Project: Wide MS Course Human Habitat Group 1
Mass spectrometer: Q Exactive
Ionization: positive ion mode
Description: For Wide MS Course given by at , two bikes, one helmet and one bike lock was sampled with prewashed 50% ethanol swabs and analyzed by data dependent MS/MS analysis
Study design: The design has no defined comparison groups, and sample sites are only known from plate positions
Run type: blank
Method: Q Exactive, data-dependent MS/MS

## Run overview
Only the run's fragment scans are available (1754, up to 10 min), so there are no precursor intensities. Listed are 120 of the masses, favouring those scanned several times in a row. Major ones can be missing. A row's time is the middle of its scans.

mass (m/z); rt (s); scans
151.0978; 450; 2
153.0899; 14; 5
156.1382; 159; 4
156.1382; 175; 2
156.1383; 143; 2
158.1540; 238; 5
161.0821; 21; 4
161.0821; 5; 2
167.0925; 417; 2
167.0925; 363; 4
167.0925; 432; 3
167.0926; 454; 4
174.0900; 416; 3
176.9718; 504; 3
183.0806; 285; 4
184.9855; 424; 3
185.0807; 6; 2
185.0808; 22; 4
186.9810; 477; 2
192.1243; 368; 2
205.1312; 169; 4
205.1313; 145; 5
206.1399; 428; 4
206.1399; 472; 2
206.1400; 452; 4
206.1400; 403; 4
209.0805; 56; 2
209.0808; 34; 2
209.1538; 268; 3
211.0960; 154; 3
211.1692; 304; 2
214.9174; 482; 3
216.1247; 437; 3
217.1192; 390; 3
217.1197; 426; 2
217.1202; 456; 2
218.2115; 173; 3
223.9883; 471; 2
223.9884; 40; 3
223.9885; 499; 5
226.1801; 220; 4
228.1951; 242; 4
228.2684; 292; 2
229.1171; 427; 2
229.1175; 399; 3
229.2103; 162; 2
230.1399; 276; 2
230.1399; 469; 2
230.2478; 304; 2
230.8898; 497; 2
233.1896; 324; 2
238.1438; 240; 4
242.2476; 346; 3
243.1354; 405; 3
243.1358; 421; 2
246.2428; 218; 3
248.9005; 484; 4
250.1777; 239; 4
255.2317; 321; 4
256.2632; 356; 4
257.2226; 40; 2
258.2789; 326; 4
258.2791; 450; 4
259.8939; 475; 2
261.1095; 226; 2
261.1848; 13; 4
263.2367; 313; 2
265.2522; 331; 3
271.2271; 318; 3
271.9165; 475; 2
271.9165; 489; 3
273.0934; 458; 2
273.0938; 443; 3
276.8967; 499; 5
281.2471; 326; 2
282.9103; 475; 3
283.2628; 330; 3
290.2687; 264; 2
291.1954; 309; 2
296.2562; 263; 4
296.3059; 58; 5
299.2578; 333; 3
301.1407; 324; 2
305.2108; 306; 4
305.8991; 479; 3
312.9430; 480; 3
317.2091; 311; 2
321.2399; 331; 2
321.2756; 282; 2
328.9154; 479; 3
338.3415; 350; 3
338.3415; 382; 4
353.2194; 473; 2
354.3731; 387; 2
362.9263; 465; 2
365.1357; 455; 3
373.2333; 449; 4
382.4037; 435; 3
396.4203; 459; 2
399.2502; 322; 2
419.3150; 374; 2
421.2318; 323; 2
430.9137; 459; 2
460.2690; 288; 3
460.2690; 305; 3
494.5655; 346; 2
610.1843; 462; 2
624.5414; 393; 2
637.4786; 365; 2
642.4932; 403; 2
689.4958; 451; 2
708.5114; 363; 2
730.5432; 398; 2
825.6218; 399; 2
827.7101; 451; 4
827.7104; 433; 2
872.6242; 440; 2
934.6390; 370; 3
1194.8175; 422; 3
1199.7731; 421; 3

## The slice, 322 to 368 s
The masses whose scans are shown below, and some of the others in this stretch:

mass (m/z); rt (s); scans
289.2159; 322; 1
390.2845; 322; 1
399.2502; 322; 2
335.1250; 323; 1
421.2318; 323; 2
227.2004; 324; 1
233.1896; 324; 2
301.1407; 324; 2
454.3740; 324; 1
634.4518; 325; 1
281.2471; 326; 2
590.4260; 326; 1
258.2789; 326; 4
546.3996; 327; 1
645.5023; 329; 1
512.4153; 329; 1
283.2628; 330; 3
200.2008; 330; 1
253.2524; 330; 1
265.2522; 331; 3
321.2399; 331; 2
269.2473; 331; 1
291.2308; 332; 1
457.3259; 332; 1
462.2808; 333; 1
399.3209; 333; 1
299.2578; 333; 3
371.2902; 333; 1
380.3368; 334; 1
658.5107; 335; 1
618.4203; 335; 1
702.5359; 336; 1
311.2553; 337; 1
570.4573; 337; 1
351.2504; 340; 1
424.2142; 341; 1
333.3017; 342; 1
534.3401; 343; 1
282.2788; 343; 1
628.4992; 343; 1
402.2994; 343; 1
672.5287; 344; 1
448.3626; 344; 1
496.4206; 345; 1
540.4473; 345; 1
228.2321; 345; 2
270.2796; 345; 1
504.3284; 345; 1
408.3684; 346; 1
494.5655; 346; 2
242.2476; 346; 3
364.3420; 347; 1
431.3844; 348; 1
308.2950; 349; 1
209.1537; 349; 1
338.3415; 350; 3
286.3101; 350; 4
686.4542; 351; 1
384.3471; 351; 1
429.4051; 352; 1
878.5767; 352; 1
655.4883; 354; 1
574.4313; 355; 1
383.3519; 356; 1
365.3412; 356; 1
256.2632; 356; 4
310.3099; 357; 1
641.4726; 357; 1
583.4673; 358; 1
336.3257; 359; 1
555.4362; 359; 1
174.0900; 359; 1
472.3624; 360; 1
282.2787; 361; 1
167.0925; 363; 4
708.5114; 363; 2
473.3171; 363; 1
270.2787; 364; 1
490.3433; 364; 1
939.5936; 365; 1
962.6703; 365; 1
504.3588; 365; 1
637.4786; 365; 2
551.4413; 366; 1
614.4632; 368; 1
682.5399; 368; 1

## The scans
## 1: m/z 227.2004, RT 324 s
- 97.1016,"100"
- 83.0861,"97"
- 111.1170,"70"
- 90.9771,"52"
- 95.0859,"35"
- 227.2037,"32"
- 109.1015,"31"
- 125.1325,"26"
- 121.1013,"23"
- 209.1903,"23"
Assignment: Fragments: 111.1170 C8H15+, 97.1016 C7H13+, 83.0861 C6H11+. Likely formula C14H26O2 ([M+H]+, ion C14H27O2+).
Candidates, with the chance of each:
- delta-Tetradecalactone, CCCCCCCCCC1CCCC(=O)O1 as [M+H]+, p=25%
- gamma-Tetradecalactone, CCCCCCCCCCC1CCC(=O)O1 as [M+H]+, p=7%
- hydroxytetradecanoate, CCCCCCCCCCCC(O)CC(=O)O as [M+H-H2O]+, p=6%
- something else, p=62%

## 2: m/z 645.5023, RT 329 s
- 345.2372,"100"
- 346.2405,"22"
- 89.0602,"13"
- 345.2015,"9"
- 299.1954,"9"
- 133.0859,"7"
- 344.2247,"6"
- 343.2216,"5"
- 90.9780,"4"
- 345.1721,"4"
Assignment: Low-mass fragments fit 133.0859 C6H13O3+, 89.0602 C4H9O2+.

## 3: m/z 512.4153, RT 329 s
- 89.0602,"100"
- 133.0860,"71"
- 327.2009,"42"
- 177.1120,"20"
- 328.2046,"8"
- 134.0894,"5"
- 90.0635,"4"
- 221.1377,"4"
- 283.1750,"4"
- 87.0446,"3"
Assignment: Assigned product ions: 133.0860 C6H13O3+, 89.0602 C4H9O2+. Likely formula C26H54O8 ([M+NH4]+, ion C26H58NO8+). Likely class: Organooxygen compounds.

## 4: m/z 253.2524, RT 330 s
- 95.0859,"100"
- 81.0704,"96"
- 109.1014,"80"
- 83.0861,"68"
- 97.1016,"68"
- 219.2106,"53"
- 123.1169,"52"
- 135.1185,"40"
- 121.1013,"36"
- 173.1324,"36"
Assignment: The ion is C17H33O+.

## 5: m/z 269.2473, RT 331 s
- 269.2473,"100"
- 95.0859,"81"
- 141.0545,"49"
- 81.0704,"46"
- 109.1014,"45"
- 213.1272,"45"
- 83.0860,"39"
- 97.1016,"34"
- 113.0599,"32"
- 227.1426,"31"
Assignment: Peaks explained: 95.0859 C7H11+, 81.0704 C6H9+. The ion is C17H33O2+.

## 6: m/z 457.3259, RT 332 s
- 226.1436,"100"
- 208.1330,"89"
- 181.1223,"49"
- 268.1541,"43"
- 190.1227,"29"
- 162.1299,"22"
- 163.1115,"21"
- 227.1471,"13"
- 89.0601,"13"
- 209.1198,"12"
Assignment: Low-mass fragments fit 89.0601 C4H9O2+. Candidate ion formulas, none certain: C24H45N2O6+, score 0.11.

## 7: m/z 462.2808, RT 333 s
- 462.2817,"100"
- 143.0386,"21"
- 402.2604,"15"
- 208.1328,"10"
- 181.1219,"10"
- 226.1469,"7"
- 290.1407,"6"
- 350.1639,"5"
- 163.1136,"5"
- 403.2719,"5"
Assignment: Mass differences fit C2H4O2 to 402.2604.

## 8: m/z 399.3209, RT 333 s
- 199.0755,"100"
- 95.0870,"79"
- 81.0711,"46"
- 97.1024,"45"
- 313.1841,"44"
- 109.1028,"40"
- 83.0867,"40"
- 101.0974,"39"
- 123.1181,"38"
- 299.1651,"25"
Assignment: Not annotated.

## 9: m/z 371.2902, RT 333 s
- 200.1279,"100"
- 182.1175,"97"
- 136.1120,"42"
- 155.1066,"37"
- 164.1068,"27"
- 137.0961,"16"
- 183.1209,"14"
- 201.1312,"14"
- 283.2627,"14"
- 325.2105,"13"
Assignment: Fragment formulas: 200.1279 C10H18NO3+, 182.1175 C10H16NO2+, 136.1120 C9H14N+. Likely formula C20H35NO4 ([M+NH4]+, ion C20H39N2O4+). Likely class: Fatty Acyls.

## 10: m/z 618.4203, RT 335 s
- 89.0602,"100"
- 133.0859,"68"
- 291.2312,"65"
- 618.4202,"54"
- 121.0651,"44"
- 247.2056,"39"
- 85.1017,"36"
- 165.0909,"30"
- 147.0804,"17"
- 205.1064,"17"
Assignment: Assigned ions: 247.2056 C17H27O+, 133.0859 C6H13O3+, 121.0651 C8H9O+, 89.0602 C4H9O2+. Likely formula C32H56O10 ([M+NH4]+, ion C32H60NO10+).

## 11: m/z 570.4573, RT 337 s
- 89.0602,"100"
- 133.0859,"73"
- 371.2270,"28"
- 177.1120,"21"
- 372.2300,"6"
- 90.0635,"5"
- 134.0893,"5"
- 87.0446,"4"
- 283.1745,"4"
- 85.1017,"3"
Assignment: Assigned product ions: 133.0859 C6H13O3+, 89.0602 C4H9O2+. Likely formula C29H60O9 ([M+NH4]+, ion C29H64NO9+). Likely class: Organooxygen compounds.
Candidates for C29H60O9 [M+NH4]+, with the chance of each:
- CCCCCCCCCCCC(C)OCCOCCOCCOCCOCCOCCOCCOCCO, p=26%
- CCCCCCCCCCCCCOCCOCCOCCOCCOCCOCCOCCOCCO, p=14%
- CCCCCCCCCCC(CC)OCCOCCOCCOCCOCCOCCOCCOCCO (in silico), p=4%
- CCCCCCC(CCCCCC)OCCOCCOCCOCCOCCOCCOCCOCCO (in silico), p=3%
- something else, p=53%

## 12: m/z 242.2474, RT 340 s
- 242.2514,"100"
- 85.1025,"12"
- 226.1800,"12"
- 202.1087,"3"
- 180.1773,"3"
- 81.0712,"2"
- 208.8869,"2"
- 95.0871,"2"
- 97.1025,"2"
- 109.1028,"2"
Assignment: Not annotated.

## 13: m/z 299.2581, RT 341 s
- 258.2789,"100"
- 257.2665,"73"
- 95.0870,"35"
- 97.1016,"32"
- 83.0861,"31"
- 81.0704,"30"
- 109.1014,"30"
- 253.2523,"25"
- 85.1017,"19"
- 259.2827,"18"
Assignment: Fragment formulas: 109.1014 C8H13+, 97.1016 C7H13+, 85.1017 C6H13+, 83.0861 C6H11+, 81.0704 C6H9+. The ion is C18H35O3+.

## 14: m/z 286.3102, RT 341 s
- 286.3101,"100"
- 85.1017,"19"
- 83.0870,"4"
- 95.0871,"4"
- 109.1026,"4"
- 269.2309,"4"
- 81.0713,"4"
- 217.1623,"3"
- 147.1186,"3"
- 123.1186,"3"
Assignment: Tentative composition C18H40NO+.

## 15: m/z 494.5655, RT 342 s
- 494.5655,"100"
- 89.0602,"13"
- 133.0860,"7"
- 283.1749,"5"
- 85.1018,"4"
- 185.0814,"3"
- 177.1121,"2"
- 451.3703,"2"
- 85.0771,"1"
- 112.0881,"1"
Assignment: Low-mass fragments fit 133.0860 C6H13O3+, 89.0602 C4H9O2+, 85.1018 C6H13+. Commonly read as 133.0860 (polyethylene glycol unit), 89.0602 (polyethylene glycol unit), though other structures fit.

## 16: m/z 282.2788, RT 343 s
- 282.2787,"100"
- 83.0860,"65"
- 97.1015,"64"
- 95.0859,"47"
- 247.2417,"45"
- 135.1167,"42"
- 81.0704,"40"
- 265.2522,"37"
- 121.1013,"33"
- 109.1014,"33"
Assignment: Mass differences fit NH3 to 265.2522, H2O + NH3 to 247.2417. Fragment formulas: 97.1015 C7H13+, 95.0859 C7H11+, 83.0860 C6H11+. A weak lead: FA 18:1 amide, C18H35NO, [M+H]+.

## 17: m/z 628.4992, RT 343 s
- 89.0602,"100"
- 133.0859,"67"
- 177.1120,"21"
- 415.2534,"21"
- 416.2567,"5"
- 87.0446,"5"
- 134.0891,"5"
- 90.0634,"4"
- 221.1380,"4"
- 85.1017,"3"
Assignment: Assigned product ions: 133.0859 C6H13O3+, 89.0602 C4H9O2+. Likely formula C32H66O10 ([M+NH4]+, ion C32H70NO10+). Likely class: Organooxygen compounds.
Candidates for C32H66O10 [M+NH4]+, with the chance of each:
- CCCCCCCCCCCCCCOCCOCCOCCOCCOCCOCCOCCOCCOCCO, p=50%
- something else, p=50%

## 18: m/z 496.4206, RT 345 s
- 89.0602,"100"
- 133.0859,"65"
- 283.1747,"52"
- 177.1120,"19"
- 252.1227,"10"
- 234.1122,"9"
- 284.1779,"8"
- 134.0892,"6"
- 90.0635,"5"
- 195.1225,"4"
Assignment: Likely formula C26H54O7 ([M+NH4]+, ion C26H58NO7+).

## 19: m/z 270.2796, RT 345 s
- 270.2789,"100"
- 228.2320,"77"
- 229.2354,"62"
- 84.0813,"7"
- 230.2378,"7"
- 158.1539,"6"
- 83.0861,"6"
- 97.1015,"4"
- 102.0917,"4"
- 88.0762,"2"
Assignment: Fragments: 228.2320 C14H30NO+, 84.0813 C5H10N+. Likely formula C17H35NO ([M+H]+, ion C17H36NO+).

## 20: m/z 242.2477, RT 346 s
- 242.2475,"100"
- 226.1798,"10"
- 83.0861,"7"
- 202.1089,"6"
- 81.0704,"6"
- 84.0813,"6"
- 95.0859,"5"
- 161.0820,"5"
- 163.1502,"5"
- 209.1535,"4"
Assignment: Assigned product ions: 83.0861 C6H11+, 81.0704 C6H9+. Tentative composition C15H32NO+.

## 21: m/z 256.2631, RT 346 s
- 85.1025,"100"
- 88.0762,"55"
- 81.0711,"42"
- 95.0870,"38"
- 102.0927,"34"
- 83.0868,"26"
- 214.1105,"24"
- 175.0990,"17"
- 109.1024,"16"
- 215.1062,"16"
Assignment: Low-mass fragments fit 88.0762 C4H10NO+.

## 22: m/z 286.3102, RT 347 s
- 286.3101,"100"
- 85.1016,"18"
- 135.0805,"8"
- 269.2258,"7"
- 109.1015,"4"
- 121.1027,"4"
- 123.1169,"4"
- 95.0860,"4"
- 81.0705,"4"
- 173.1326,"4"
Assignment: Fragment formulas: 123.1169 C9H15+, 109.1015 C8H13+, 95.0860 C7H11+, 85.1016 C6H13+, 81.0705 C6H9+. Tentative composition C18H40NO+.

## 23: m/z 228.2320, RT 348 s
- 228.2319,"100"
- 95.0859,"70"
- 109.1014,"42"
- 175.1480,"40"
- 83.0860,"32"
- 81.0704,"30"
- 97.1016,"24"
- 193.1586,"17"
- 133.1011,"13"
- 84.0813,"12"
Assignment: Peaks explained: 109.1014 C8H13+, 95.0859 C7H11+, 83.0860 C6H11+, 81.0704 C6H9+. Likely formula C14H29NO ([M+H]+, ion C14H30NO+).
Candidates for C14H29NO [M+H]+, with the chance of each:
- 2-aminotetradec-3-en-1-ol, CCCCCCCCCCC=CC(N)CO, p=26%
- something else, p=74%

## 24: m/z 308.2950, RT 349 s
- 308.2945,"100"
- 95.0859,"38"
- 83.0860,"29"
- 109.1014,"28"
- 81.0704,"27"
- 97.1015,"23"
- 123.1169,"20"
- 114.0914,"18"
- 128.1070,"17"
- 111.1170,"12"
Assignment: Fragment formulas: 123.1169 C9H15+, 109.1014 C8H13+, 97.1015 C7H13+, 95.0859 C7H11+, 83.0860 C6H11+, 81.0704 C6H9+. The ion is C20H38NO+.

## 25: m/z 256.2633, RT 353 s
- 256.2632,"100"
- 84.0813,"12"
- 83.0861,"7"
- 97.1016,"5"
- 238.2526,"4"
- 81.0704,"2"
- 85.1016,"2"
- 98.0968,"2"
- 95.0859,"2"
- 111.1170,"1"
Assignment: Peaks explained: 84.0813 C5H10N+, 83.0861 C6H11+. The ion is C16H34NO+.

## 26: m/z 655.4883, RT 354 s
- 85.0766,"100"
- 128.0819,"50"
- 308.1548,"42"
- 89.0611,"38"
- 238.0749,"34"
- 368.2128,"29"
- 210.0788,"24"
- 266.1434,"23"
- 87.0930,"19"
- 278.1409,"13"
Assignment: Low-mass fragments fit 128.0819 C5H10N3O+, 85.0766 C4H9N2+.

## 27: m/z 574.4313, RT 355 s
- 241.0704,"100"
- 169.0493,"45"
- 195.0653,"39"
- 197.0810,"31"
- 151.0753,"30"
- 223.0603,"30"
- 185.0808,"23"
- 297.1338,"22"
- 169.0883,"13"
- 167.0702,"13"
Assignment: Likely formula C31H56O8 ([M+NH4]+, ion C31H60NO8+).

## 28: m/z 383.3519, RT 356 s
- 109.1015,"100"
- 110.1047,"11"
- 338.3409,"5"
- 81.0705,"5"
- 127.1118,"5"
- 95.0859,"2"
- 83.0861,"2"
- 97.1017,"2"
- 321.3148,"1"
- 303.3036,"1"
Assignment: Fragments: 127.1118 C8H15O+, 109.1015 C8H13+, 81.0705 C6H9+. Likely formula C24H46O3 ([M+H]+, ion C24H47O3+). Likely class: Fatty Acyls.

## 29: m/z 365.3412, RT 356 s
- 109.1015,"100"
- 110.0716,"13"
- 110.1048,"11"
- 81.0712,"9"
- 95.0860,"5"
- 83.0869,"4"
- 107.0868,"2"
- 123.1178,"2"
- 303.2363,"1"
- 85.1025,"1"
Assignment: The ion is C24H45O2+. Another ion of the same compound would help confirm this.

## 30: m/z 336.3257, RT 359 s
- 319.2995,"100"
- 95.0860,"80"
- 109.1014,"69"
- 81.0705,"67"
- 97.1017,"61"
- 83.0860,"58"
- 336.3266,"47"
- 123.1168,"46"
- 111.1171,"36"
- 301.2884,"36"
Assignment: Peaks explained: 319.2995 C22H39O+, 109.1014 C8H13+, 97.1017 C7H13+, 95.0860 C7H11+, 83.0860 C6H11+, 81.0705 C6H9+. Likely formula C22H41NO ([M+H]+, ion C22H42NO+).

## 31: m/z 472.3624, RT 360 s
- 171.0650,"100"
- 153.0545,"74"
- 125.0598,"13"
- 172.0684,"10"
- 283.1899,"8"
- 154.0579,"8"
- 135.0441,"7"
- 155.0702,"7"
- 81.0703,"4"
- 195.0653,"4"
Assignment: Assigned product ions: 171.0650 C8H11O4+, 153.0545 C8H9O3+, 135.0441 C8H7O2+, 125.0598 C7H9O2+. Likely formula C26H46O6 ([M+NH4]+, ion C26H50NO6+).

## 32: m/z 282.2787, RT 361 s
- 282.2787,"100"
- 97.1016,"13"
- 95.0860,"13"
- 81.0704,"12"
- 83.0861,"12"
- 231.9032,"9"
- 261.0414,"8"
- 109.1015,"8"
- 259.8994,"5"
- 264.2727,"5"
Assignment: Peaks explained: 97.1016 C7H13+, 95.0860 C7H11+, 83.0861 C6H11+, 81.0704 C6H9+. The ion is C18H36NO+. Possibly formed in the source.

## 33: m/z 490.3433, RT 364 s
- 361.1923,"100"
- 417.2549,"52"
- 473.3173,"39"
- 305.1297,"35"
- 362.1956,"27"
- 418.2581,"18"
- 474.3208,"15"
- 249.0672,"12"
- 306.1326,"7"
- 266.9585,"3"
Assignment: Tentative composition C29H49NO3P+. Another ion of the same compound would help confirm this.

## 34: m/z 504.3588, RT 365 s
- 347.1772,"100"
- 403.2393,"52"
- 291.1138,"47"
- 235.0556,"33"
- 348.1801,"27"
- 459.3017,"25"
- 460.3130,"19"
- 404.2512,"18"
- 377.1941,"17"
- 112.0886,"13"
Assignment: Mass differences fit C2H7N to 459.3017. Candidate ion formulas, none certain: C32H46N3O2+, score 0.09.

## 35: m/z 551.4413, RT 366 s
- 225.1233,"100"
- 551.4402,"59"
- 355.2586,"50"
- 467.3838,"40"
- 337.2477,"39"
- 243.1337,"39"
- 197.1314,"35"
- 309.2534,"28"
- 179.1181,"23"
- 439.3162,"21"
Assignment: Fragment formulas: 243.1337 C11H19N2O4+, 225.1233 C11H17N2O3+, 179.1181 C10H15N2O+. Tentative composition C32H59N2O5+.

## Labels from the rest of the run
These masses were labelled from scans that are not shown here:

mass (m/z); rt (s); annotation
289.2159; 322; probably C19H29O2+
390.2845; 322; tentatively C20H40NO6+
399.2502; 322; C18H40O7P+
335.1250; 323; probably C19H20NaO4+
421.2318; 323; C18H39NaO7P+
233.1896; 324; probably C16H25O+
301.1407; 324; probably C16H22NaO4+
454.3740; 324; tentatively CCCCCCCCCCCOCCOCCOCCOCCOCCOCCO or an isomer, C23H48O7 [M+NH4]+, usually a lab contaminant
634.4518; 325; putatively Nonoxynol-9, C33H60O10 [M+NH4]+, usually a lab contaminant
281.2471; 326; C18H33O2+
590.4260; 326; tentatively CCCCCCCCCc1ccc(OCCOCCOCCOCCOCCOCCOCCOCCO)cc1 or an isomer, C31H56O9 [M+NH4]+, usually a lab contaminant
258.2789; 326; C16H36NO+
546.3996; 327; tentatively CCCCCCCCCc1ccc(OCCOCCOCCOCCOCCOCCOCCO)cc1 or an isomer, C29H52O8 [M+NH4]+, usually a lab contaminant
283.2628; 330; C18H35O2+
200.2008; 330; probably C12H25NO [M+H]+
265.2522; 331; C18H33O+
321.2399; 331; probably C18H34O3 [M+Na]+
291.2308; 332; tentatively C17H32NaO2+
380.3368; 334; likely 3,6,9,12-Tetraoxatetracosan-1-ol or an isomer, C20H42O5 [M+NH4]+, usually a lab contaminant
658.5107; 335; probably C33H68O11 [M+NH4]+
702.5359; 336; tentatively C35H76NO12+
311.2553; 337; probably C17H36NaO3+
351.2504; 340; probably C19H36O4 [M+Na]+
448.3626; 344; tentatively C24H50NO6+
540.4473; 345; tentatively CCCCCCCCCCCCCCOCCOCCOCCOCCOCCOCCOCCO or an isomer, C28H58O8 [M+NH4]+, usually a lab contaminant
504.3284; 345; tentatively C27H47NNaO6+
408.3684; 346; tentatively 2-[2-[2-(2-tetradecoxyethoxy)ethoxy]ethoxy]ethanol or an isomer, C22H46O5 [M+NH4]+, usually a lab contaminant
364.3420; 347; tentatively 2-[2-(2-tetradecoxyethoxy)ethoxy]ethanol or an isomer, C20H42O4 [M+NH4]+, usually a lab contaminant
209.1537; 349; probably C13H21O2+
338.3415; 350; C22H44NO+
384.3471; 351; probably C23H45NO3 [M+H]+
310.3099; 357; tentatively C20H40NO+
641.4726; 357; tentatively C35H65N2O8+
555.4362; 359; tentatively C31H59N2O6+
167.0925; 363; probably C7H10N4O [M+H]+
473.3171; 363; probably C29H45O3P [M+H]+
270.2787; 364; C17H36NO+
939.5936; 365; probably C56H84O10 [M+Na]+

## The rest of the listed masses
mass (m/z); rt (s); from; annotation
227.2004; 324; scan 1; probably C14H26O2 [M+H]+
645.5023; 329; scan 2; unknown
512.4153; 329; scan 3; probably C26H54O8 [M+NH4]+, in a PEG-type series, so probably a contaminant
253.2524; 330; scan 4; C17H33O+
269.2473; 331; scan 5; C17H33O2+
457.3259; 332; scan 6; unknown
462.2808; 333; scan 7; unknown
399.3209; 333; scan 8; unknown
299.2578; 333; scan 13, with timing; probably [M+H]+ of the molecule that gives 321.2399 (C18H34O3)
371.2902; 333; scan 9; probably C20H35NO4 [M+NH4]+
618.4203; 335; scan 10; probably C32H56O10 [M+NH4]+
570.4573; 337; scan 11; probably C29H60O9 [M+NH4]+, in a PEG-type series, so probably a contaminant
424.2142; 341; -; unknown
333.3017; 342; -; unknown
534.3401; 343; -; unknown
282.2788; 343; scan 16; tentatively FA 18:1 amide, C18H35NO [M+H]+, usually a lab contaminant
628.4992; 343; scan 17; probably C32H66O10 [M+NH4]+, in a PEG-type series, so probably a contaminant
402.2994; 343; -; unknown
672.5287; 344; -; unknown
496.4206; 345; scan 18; probably C26H54O7 [M+NH4]+, in a PEG-type series, so probably a contaminant
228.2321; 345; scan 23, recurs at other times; probably C14H29NO [M+H]+ (perhaps background, or a peak's tail)
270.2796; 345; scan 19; probably C17H35NO [M+H]+
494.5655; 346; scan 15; unknown
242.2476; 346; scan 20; tentatively C15H32NO+
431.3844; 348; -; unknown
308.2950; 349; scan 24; C20H38NO+
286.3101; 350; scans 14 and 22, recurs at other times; tentatively C18H40NO+ (perhaps background, or a peak's tail)
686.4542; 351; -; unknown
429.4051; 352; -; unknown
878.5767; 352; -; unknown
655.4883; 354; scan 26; unknown
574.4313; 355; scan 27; probably C31H56O8 [M+NH4]+
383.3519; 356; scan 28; probably C24H46O3 [M+H]+
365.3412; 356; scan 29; probably C24H45O2+
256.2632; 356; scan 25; C16H34NO+
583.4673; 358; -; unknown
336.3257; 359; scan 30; probably C22H41NO [M+H]+
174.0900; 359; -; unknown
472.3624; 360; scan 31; probably C26H46O6 [M+NH4]+
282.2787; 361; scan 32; probably C18H36NO+
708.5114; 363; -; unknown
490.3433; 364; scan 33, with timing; probably [M+NH4]+ of the molecule that gives 473.3171 (C29H45O3P)
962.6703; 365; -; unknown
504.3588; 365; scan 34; unknown
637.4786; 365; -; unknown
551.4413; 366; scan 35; tentatively C32H59N2O5+
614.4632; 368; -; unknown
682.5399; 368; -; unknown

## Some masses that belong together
- At 331 s, 2 masses probably come from one molecule, C18H34O3: 321.2399 [M+Na]+ and 299.2578 [M+H]+.
- At 363 s, 2 masses probably come from one molecule, C29H45O3P: 473.3171 [M+H]+ and 490.3433 [M+NH4]+.